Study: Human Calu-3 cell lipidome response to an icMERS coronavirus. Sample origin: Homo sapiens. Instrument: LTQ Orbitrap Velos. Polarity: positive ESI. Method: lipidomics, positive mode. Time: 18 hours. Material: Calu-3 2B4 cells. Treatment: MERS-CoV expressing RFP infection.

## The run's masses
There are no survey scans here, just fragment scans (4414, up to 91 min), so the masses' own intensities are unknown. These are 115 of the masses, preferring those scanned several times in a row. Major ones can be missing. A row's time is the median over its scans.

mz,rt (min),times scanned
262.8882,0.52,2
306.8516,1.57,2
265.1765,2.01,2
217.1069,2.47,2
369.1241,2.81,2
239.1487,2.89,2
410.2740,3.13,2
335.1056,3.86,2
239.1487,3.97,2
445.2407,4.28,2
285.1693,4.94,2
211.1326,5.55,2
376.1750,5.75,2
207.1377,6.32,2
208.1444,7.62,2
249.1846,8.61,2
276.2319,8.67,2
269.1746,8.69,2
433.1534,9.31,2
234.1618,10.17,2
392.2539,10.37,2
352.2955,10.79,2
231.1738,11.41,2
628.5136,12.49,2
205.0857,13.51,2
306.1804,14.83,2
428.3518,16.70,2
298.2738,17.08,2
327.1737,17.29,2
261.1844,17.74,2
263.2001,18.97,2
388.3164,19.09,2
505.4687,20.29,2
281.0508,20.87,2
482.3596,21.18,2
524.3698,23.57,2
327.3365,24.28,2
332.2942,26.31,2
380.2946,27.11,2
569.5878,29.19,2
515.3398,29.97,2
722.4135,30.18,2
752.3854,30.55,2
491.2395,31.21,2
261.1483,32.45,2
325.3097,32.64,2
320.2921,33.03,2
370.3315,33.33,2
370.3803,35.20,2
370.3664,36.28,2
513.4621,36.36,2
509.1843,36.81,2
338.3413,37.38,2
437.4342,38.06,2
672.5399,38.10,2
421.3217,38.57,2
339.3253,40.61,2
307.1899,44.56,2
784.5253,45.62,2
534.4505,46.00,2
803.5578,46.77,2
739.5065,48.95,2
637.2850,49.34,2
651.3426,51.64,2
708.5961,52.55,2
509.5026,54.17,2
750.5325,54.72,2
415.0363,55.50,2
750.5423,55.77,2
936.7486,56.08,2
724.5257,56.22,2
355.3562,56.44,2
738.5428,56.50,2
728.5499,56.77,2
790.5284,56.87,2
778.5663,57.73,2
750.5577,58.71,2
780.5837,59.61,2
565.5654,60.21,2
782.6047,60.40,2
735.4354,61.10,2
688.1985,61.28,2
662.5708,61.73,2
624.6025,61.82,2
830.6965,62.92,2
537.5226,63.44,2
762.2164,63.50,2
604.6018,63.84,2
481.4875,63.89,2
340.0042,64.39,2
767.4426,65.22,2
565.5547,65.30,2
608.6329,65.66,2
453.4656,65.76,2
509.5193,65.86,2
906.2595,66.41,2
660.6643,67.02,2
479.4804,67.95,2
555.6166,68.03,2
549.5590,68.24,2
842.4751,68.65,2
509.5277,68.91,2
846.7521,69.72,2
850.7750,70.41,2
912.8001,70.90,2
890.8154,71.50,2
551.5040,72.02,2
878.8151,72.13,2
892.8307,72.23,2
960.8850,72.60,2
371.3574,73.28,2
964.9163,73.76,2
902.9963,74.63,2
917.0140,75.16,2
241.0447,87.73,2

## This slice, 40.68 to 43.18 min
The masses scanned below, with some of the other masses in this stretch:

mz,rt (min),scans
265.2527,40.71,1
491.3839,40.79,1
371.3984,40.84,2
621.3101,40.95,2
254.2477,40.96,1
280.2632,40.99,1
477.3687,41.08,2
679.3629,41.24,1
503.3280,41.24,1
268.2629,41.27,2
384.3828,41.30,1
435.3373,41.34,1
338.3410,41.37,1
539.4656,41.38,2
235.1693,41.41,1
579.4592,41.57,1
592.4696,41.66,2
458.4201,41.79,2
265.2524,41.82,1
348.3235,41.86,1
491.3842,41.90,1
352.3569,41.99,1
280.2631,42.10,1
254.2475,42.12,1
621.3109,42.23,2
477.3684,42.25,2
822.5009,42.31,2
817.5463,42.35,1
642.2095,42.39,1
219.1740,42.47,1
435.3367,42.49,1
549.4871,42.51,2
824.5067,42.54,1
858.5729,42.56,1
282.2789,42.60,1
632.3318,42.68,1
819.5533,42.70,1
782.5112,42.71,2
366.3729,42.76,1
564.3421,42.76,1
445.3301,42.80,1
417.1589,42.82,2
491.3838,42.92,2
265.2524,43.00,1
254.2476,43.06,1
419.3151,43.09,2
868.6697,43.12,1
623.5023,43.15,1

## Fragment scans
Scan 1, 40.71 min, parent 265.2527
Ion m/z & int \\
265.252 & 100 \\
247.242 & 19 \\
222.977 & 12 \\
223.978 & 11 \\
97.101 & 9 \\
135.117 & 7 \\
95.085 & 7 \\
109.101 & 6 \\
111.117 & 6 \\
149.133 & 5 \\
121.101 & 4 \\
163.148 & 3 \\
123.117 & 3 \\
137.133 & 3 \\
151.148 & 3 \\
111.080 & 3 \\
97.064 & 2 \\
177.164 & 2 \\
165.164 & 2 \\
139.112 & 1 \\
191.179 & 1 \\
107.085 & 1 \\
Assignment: Ion formula C18H33O+; adduct and structure open. Confidence 1.00. Class: Fatty Acyls.
Assigned peaks:
- 95.085 C7H11+
- 97.064 C6H9O+
- 97.101 C7H13+
- 107.085 C8H11+
- 109.101 C8H13+
- 111.080 C7H11O+
- 111.117 C8H15+
- 121.101 C9H13+
- 123.117 C9H15+
- 135.117 C10H15+
- 137.133 C10H17+
- 139.112 C9H15O+
- 149.133 C11H17+
- 151.148 C11H19+
- 163.148 C12H19+
- 165.164 C12H21+
- 177.164 C13H21+ loss of C5H12O
- 191.179 C14H23+ loss of C4H10O
- 247.242 C18H31+ loss of H2O
- 265.252 C18H33O+ (precursor)

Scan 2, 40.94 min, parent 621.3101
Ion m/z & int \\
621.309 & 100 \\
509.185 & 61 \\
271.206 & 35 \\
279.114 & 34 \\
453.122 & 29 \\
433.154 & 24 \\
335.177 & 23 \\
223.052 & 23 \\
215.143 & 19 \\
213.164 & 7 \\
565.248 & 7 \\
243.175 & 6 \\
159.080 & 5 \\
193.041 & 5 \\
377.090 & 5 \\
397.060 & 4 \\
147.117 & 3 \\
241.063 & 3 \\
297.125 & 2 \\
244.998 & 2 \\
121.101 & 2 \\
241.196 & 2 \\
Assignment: C33H51O7P2+; most likely C33H50O7P2 as [M+H]+. No structure assigned. Confidence 0.96. Class: Benzene and substituted derivatives.
Assigned peaks:
- 147.117 C11H15+
- 159.080 C11H11O+
- 213.164 C16H21+
- 215.143 C15H19O+
- 223.052 C11H12O3P+
- 241.063 C11H14O4P+
- 243.175 C17H23O+
- 271.206 C19H27O+
- 279.114 C15H20O3P+
- 297.125 C15H22O4P+
- 335.177 C19H28O3P+
- 377.090 C15H23O7P2+
- 397.060 C17H19O7P2+
- 433.154 C19H31O7P2+
- 453.122 C21H27O7P2+
- 509.185 C25H35O7P2+
- 565.248 C29H43O7P2+ loss of C4H8
- 621.309 C33H51O7P2+ (precursor)

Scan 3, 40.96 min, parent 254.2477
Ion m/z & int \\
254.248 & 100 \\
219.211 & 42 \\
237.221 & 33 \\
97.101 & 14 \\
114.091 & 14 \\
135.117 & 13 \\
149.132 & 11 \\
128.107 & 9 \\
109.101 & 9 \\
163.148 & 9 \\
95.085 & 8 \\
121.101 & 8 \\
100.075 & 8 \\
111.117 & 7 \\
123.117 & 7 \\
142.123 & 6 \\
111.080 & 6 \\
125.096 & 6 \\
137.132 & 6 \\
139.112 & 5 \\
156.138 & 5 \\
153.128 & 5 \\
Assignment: C16H32NO+; most likely C16H31NO as [M+H]+. No structure assigned. Confidence 0.91. Class: Fatty Acyls.
Assigned peaks:
- 95.085 C7H11+
- 97.101 C7H13+
- 100.075 C5H10NO+
- 109.101 C8H13+
- 111.080 C7H11O+
- 111.117 C8H15+
- 114.091 C6H12NO+
- 121.101 C9H13+
- 123.117 C9H15+
- 125.096 C8H13O+
- 128.107 C7H14NO+
- 135.117 C10H15+
- 137.132 C10H17+
- 139.112 C9H15O+
- 142.123 C8H16NO+
- 153.128 C10H17O+
- 156.138 C9H18NO+ loss of C7H14
- 219.211 C16H27+ loss of H2O + NH3
- 237.221 C16H29O+ loss of NH3
- 254.248 C16H32NO+ (precursor)

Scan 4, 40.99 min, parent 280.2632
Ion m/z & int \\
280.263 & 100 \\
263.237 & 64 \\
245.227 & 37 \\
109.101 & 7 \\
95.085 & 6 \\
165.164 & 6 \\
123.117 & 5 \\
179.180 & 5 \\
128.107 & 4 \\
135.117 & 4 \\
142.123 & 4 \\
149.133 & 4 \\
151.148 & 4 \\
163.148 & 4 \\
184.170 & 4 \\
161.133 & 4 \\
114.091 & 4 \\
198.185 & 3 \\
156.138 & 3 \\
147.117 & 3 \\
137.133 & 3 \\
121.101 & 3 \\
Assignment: Ion formula C18H34NO+; adduct and structure open. Confidence 1.00. Class: Fatty Acyls.
Assigned peaks:
- 95.085 C7H11+
- 109.101 C8H13+
- 114.091 C6H12NO+
- 121.101 C9H13+
- 123.117 C9H15+
- 128.107 C7H14NO+
- 135.117 C10H15+
- 137.133 C10H17+
- 142.123 C8H16NO+
- 147.117 C11H15+
- 149.133 C11H17+
- 151.148 C11H19+
- 156.138 C9H18NO+
- 163.148 C12H19+
- 165.164 C12H21+
- 179.180 C13H23+
- 184.170 C11H22NO+ loss of C7H12
- 198.185 C12H24NO+ loss of C6H10
- 245.227 C18H29+ loss of H2O + NH3
- 263.237 C18H31O+ loss of NH3
- 280.263 C18H34NO+ (precursor)

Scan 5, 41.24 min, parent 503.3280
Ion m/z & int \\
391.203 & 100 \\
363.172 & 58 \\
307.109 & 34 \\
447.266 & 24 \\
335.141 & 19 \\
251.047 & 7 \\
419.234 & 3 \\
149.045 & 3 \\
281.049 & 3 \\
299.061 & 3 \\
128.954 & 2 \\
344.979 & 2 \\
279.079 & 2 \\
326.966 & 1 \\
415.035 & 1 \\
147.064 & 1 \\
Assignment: Tentatively bis(2,4-ditert-butylphenyl) ethyl phosphate, CCOP(=O)(Oc1ccc(C(C)(C)C)cc1C(C)(C)C)Oc1ccc(C(C)(C)C)cc1C(C)(C)C (C30H47O4P, [M+H]+). Confidence 0.65. Class: Organic phosphoric acids and derivatives.
Possible structures for C30H47O4P [M+H]+ (probability):
- bis(2,4-ditert-butylphenyl) ethyl phosphate, CCOP(=O)(Oc1ccc(C(C)(C)C)cc1C(C)(C)C)Oc1ccc(C(C)(C)C)cc1C(C)(C)C 0.65
- none of these 0.35
Assigned peaks:
- 251.047 C12H12O4P+
- 307.109 C16H20O4P+
- 335.141 C18H24O4P+
- 363.172 C20H28O4P+
- 391.203 C22H32O4P+
- 447.266 C26H40O4P+ loss of C4H8

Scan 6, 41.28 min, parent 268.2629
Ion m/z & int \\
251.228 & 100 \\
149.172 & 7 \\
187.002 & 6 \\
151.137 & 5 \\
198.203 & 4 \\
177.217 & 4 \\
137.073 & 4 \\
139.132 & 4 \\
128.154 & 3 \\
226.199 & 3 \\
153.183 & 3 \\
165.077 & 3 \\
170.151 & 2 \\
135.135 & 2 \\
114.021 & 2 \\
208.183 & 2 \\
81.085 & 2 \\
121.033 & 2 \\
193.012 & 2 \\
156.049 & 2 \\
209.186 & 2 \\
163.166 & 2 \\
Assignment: Ion formula C17H34NO+; adduct and structure open. This scan alone may not settle the call. Much of the strong signal is not assigned to this ion.

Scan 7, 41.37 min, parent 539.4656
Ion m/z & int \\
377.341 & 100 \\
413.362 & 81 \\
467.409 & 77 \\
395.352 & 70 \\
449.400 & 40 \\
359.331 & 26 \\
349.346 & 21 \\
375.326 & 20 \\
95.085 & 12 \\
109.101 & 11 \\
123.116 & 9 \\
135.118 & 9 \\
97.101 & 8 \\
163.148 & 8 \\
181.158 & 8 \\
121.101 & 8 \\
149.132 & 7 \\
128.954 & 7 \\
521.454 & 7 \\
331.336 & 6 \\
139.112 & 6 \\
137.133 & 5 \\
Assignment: Ion C33H63O5+; neutral C33H62O5, RDBE 3; structure open.
Assigned peaks:
- 95.085 C7H11+
- 97.101 C7H13+
- 109.101 C8H13+
- 121.101 C9H13+
- 123.116 C9H15+
- 135.118 C10H15+
- 137.133 C10H17+
- 139.112 C9H15O+
- 149.132 C11H17+
- 163.148 C12H19+
- 181.158 C12H21O+
- 331.336 C24H43+
- 349.346 C24H45O+
- 377.341 C25H45O2+
- 395.352 C25H47O3+
- 413.362 C25H49O4+
- 449.400 C29H53O3+ loss of C4H10O2
- 467.409 C29H55O4+ loss of C4H8O

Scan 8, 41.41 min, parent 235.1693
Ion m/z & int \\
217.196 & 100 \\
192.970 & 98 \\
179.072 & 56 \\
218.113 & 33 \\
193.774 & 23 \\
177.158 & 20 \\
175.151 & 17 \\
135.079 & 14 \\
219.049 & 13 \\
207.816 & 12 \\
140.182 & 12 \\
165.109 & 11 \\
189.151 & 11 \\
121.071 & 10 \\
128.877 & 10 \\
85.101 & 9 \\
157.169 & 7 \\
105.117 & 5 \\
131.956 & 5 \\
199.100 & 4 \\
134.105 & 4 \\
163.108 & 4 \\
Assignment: Low-mass fragments fit 157.169 C9H21N2+, 85.101 C6H13+.

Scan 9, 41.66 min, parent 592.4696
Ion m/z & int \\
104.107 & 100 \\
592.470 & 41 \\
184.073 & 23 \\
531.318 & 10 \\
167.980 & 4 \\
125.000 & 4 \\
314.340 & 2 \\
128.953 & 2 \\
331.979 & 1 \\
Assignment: Lipid LPC O-24:1 (C32H66NO6P, [M+H]+); chains and positions are not fixed. Confidence 0.93.
Assigned peaks:
- 104.107 C5H14NO+
- 184.073 C5H15NO4P+
- 592.470 C32H67NO6P+ (precursor)

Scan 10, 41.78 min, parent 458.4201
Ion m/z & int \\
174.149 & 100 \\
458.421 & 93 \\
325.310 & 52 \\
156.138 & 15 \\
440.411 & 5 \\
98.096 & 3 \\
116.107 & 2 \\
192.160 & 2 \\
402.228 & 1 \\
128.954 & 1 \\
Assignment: C27H56NO4+; most likely C27H55NO4 as [M+H]+. No structure assigned. Confidence 0.94. Class: Fatty Acyls.
Possible structures for C27H55NO4 [M+H]+ (probability):
- CCCCCCCCCCCCCCCCCC(=O)OC(C)CN(CC(C)O)CC(C)O (in silico) 0.10
- none of these 0.90
Assigned peaks:
- 156.138 C9H18NO+
- 174.149 C9H20NO2+
- 325.310 C21H41O2+
- 440.411 C27H54NO3+ loss of H2O
- 458.421 C27H56NO4+ (precursor)

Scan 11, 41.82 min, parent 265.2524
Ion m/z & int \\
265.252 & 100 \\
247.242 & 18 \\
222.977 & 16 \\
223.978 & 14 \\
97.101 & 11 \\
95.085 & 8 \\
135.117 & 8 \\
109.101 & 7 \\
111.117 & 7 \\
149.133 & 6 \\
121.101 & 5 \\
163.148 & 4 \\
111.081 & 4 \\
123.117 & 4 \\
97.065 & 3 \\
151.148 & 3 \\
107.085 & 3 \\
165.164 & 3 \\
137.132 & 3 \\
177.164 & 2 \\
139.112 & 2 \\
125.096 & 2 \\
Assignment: Ion formula C18H33O+; adduct and structure open. Confidence 1.00. Class: Fatty Acyls.
Assigned peaks:
- 95.085 C7H11+
- 97.065 C6H9O+
- 97.101 C7H13+
- 107.085 C8H11+
- 109.101 C8H13+
- 111.081 C7H11O+
- 111.117 C8H15+
- 121.101 C9H13+
- 123.117 C9H15+
- 125.096 C8H13O+
- 135.117 C10H15+
- 137.132 C10H17+
- 139.112 C9H15O+
- 149.133 C11H17+
- 151.148 C11H19+
- 163.148 C12H19+
- 165.164 C12H21+
- 177.164 C13H21+ loss of C5H12O
- 247.242 C18H31+ loss of H2O
- 265.252 C18H33O+ (precursor)

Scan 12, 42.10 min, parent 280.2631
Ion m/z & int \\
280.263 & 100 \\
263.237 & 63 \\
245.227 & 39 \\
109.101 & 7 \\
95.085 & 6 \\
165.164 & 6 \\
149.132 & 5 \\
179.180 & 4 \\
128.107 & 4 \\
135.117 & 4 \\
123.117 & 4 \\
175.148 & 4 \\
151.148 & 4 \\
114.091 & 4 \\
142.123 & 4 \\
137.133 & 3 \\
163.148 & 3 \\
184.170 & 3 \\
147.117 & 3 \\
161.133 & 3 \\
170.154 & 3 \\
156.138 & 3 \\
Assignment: Ion formula C18H34NO+; adduct and structure open. Confidence 1.00. Class: Fatty Acyls.
Assigned peaks:
- 95.085 C7H11+
- 109.101 C8H13+
- 114.091 C6H12NO+
- 123.117 C9H15+
- 128.107 C7H14NO+
- 135.117 C10H15+
- 137.133 C10H17+
- 142.123 C8H16NO+
- 147.117 C11H15+
- 149.132 C11H17+
- 151.148 C11H19+
- 156.138 C9H18NO+
- 163.148 C12H19+
- 165.164 C12H21+
- 170.154 C10H20NO+
- 179.180 C13H23+
- 184.170 C11H22NO+ loss of C7H12
- 245.227 C18H29+ loss of H2O + NH3
- 263.237 C18H31O+ loss of NH3
- 280.263 C18H34NO+ (precursor)

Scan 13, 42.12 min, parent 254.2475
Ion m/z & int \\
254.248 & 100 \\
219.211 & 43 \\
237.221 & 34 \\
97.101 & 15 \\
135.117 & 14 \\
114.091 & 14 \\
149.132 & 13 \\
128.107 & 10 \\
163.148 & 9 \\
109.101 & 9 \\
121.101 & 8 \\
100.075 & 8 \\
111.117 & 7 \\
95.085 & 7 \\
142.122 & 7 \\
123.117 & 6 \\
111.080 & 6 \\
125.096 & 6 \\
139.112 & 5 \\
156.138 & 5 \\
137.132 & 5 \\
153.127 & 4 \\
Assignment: C16H32NO+; most likely C16H31NO as [M+H]+. No structure assigned. Confidence 0.91. Class: Fatty Acyls.
Assigned peaks:
- 95.085 C7H11+
- 97.101 C7H13+
- 100.075 C5H10NO+
- 109.101 C8H13+
- 111.080 C7H11O+
- 111.117 C8H15+
- 114.091 C6H12NO+
- 121.101 C9H13+
- 123.117 C9H15+
- 125.096 C8H13O+
- 128.107 C7H14NO+
- 135.117 C10H15+
- 137.132 C10H17+
- 139.112 C9H15O+
- 142.122 C8H16NO+
- 153.127 C10H17O+
- 156.138 C9H18NO+ loss of C7H14
- 219.211 C16H27+ loss of H2O + NH3
- 237.221 C16H29O+ loss of NH3
- 254.248 C16H32NO+ (precursor)

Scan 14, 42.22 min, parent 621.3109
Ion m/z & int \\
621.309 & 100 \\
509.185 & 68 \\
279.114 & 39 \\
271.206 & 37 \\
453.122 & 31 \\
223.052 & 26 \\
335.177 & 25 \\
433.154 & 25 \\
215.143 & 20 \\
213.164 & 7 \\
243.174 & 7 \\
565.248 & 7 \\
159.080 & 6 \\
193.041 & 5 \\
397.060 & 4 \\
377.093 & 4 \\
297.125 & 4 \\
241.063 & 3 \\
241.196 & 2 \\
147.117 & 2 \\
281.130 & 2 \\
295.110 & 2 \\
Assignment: C33H51O7P2+; most likely C33H50O7P2 as [M+H]+. No structure assigned. Confidence 0.96. Class: Benzene and substituted derivatives.
Assigned peaks:
- 159.080 C11H11O+
- 213.164 C16H21+
- 215.143 C15H19O+
- 223.052 C11H12O3P+
- 243.174 C17H23O+
- 271.206 C19H27O+
- 279.114 C15H20O3P+
- 297.125 C15H22O4P+
- 335.177 C19H28O3P+
- 377.093 C15H23O7P2+
- 397.060 C17H19O7P2+
- 433.154 C19H31O7P2+
- 453.122 C21H27O7P2+
- 509.185 C25H35O7P2+
- 565.248 C29H43O7P2+ loss of C4H8
- 621.309 C33H51O7P2+ (precursor)

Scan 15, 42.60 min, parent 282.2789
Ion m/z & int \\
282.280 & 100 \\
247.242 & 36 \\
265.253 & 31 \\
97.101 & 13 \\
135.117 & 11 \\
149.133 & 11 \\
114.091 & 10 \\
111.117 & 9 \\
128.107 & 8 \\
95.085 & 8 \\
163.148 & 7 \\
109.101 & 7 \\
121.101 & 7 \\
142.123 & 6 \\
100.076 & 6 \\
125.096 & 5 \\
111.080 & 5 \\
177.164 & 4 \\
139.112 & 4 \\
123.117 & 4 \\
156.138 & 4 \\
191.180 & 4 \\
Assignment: [M+H]+ of FA 18:1 amide, C18H35NO; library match, given at the level the spectrum supports. Class: fatty acid amide.
Assigned peaks:
- 95.085 C7H11+
- 97.101 C7H13+
- 100.076 C5H10NO+
- 109.101 C8H13+
- 111.080 C7H11O+
- 111.117 C8H15+
- 114.091 C6H12NO+
- 121.101 C9H13+
- 123.117 C9H15+
- 125.096 C8H13O+
- 128.107 C7H14NO+
- 135.117 C10H15+
- 139.112 C9H15O+
- 142.123 C8H16NO+
- 149.133 C11H17+
- 156.138 C9H18NO+
- 247.242 C18H31+ loss of H2O + NH3
- 265.253 C18H33O+ loss of NH3
- 282.280 C18H36NO+ (precursor)

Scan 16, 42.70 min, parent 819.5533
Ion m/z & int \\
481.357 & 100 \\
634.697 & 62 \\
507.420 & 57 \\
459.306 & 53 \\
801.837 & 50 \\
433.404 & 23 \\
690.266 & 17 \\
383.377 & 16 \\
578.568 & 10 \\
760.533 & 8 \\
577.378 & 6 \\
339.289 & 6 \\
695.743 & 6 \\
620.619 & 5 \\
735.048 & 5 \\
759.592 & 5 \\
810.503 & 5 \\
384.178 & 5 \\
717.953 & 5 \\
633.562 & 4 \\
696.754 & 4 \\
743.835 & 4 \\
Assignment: Best ion formula, uncertain: C46H78N2O8P+. What was isolated is the M+2 isotope of that ion. Confidence 0.52.

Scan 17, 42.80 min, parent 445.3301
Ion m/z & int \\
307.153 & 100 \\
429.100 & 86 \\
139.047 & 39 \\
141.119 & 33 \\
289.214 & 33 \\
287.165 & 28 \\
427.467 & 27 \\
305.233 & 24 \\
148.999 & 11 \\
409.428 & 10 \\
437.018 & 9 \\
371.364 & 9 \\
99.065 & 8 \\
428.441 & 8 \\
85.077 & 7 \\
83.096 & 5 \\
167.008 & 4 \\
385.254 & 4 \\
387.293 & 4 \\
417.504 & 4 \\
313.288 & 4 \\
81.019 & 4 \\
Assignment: Best ion formula, uncertain: C28H45O4+. This scan alone may not settle the call. Much of the strong signal is not assigned to this ion.

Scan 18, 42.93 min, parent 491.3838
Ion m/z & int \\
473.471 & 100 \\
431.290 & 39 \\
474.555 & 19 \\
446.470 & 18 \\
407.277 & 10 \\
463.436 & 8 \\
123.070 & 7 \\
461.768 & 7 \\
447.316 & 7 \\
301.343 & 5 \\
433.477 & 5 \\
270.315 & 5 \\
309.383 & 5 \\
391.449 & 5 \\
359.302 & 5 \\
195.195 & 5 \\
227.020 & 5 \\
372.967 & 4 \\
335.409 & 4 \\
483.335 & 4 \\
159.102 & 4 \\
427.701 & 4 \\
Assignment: Best ion formula, uncertain: C29H51N2O4+. This scan alone may not settle the call.

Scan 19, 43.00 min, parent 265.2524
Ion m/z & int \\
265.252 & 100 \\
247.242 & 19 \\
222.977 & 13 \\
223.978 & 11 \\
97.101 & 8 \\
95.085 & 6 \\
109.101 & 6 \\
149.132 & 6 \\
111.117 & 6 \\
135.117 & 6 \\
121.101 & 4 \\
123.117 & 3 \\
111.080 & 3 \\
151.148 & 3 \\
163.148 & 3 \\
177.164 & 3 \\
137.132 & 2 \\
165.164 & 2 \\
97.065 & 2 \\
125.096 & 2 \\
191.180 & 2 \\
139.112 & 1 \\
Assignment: Ion formula C18H33O+; adduct and structure open. Confidence 1.00. Class: Fatty Acyls.
Assigned peaks:
- 95.085 C7H11+
- 97.065 C6H9O+
- 97.101 C7H13+
- 109.101 C8H13+
- 111.080 C7H11O+
- 111.117 C8H15+
- 121.101 C9H13+
- 123.117 C9H15+
- 125.096 C8H13O+
- 135.117 C10H15+
- 137.132 C10H17+
- 139.112 C9H15O+
- 149.132 C11H17+
- 151.148 C11H19+
- 163.148 C12H19+
- 165.164 C12H21+
- 177.164 C13H21+ loss of C5H12O
- 191.180 C14H23+ loss of C4H10O
- 247.242 C18H31+ loss of H2O
- 265.252 C18H33O+ (precursor)

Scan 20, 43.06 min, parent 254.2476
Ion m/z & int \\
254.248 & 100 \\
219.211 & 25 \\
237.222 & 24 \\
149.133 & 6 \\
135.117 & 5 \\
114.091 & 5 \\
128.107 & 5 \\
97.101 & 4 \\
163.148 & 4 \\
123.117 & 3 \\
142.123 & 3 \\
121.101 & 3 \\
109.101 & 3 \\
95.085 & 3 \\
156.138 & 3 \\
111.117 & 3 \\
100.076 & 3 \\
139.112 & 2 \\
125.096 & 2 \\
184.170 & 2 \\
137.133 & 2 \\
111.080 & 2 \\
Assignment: C16H32NO+; most likely C16H31NO as [M+H]+. No structure assigned. Confidence 0.91. Class: Fatty Acyls.
Assigned peaks:
- 95.085 C7H11+
- 97.101 C7H13+
- 100.076 C5H10NO+
- 109.101 C8H13+
- 111.080 C7H11O+
- 111.117 C8H15+
- 114.091 C6H12NO+
- 121.101 C9H13+
- 123.117 C9H15+
- 125.096 C8H13O+
- 128.107 C7H14NO+
- 135.117 C10H15+
- 137.133 C10H17+
- 139.112 C9H15O+
- 142.123 C8H16NO+
- 156.138 C9H18NO+ loss of C7H14
- 184.170 C11H22NO+ loss of C5H10
- 219.211 C16H27+ loss of H2O + NH3
- 237.222 C16H29O+ loss of NH3
- 254.248 C16H32NO+ (precursor)

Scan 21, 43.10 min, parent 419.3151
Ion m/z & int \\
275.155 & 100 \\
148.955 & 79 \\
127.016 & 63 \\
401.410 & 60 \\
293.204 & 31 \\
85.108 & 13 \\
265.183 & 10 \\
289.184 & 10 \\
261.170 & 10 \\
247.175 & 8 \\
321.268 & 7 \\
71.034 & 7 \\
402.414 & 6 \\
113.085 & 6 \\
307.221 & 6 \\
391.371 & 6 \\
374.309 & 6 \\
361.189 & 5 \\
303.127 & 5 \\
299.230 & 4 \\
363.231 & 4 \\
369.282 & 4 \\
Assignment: Ion formula C26H43O4+; adduct and structure open. This scan alone may not settle the call. Much of the strong signal is not assigned to this ion.

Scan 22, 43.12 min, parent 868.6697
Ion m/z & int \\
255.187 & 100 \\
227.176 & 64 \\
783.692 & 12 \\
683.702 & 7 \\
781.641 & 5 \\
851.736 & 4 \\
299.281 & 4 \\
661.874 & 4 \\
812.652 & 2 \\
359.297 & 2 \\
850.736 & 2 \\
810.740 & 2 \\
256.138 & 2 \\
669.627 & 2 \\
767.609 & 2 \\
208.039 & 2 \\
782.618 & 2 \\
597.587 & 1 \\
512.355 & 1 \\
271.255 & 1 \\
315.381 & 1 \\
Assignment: Ion formula C46H94NO13+; adduct and structure open. This scan alone may not settle the call. Much of the strong signal is not assigned to this ion.

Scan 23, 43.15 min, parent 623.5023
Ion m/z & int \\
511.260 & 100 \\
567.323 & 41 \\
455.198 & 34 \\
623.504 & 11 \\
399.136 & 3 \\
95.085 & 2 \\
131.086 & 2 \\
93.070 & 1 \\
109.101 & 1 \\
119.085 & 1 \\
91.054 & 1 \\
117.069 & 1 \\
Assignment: Ion formula C41H67O4+; adduct and structure open. This scan alone may not settle the call. Much of the strong signal is not assigned to this ion.

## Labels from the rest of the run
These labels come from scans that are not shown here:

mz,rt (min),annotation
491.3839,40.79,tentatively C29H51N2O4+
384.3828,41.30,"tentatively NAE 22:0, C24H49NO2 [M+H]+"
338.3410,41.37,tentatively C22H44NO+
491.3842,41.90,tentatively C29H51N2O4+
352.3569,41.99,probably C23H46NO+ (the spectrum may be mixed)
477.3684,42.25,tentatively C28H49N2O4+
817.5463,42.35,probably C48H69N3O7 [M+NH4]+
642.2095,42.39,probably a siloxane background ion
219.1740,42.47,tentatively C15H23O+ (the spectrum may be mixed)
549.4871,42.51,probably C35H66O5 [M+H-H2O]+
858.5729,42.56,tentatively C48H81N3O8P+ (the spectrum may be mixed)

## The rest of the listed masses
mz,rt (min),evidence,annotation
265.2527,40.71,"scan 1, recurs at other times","C18H33O+ (perhaps background, or a peak's tail)"
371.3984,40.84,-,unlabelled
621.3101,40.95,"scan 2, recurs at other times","probably C33H50O7P2 [M+H]+ (perhaps background, or a peak's tail)"
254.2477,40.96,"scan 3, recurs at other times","probably C16H31NO [M+H]+ (perhaps background, or a peak's tail)"
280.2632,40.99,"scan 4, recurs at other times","C18H34NO+ (perhaps background, or a peak's tail)"
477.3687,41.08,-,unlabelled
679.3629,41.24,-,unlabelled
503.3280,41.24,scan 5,"tentatively bis(2,4-ditert-butylphenyl) ethyl phosphate, C30H47O4P [M+H]+, usually a lab contaminant"
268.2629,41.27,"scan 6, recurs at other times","probably C17H34NO+ (the spectrum may be mixed) (perhaps background, or a peak's tail)"
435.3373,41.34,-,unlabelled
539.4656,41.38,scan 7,C33H63O5+
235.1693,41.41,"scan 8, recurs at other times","unlabelled (perhaps background, or a peak's tail)"
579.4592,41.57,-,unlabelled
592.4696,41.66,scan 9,"LPC O-24:1, C32H66NO6P [M+H]+"
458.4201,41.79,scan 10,probably C27H55NO4 [M+H]+
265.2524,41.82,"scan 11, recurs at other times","C18H33O+ (perhaps background, or a peak's tail)"
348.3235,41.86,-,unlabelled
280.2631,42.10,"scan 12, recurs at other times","C18H34NO+ (perhaps background, or a peak's tail)"
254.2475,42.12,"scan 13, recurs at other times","probably C16H31NO [M+H]+ (perhaps background, or a peak's tail)"
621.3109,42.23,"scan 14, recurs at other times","probably C33H50O7P2 [M+H]+ (perhaps background, or a peak's tail)"
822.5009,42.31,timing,probably [M+Na]+ of the molecule that gives 817.5463 (C48H69N3O7)
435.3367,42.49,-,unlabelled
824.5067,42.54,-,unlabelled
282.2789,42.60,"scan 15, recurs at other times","putatively FA 18:1 amide, C18H35NO [M+H]+, usually a lab contaminant (perhaps background, or a peak's tail)"
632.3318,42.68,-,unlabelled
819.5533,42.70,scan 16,perhaps an isotope peak of C46H78N2O8P+
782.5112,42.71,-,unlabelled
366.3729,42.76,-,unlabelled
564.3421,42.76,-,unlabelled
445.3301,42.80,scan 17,tentatively C28H45O4+ (the spectrum may be mixed)
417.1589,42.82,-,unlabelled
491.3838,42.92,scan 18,tentatively C29H51N2O4+
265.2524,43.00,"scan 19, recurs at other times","C18H33O+ (perhaps background, or a peak's tail)"
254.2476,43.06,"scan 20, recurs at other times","probably C16H31NO [M+H]+ (perhaps background, or a peak's tail)"
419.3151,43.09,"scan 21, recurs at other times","probably C26H43O4+ (the spectrum may be mixed) (perhaps background, or a peak's tail)"
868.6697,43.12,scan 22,probably C46H94NO13+ (the spectrum may be mixed)
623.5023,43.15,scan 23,probably C41H67O4+ (the spectrum may be mixed)

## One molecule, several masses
- At 42.35 min, 2 masses probably come from one molecule, C48H69N3O7: 817.5463 [M+NH4]+ and 822.5009 [M+Na]+.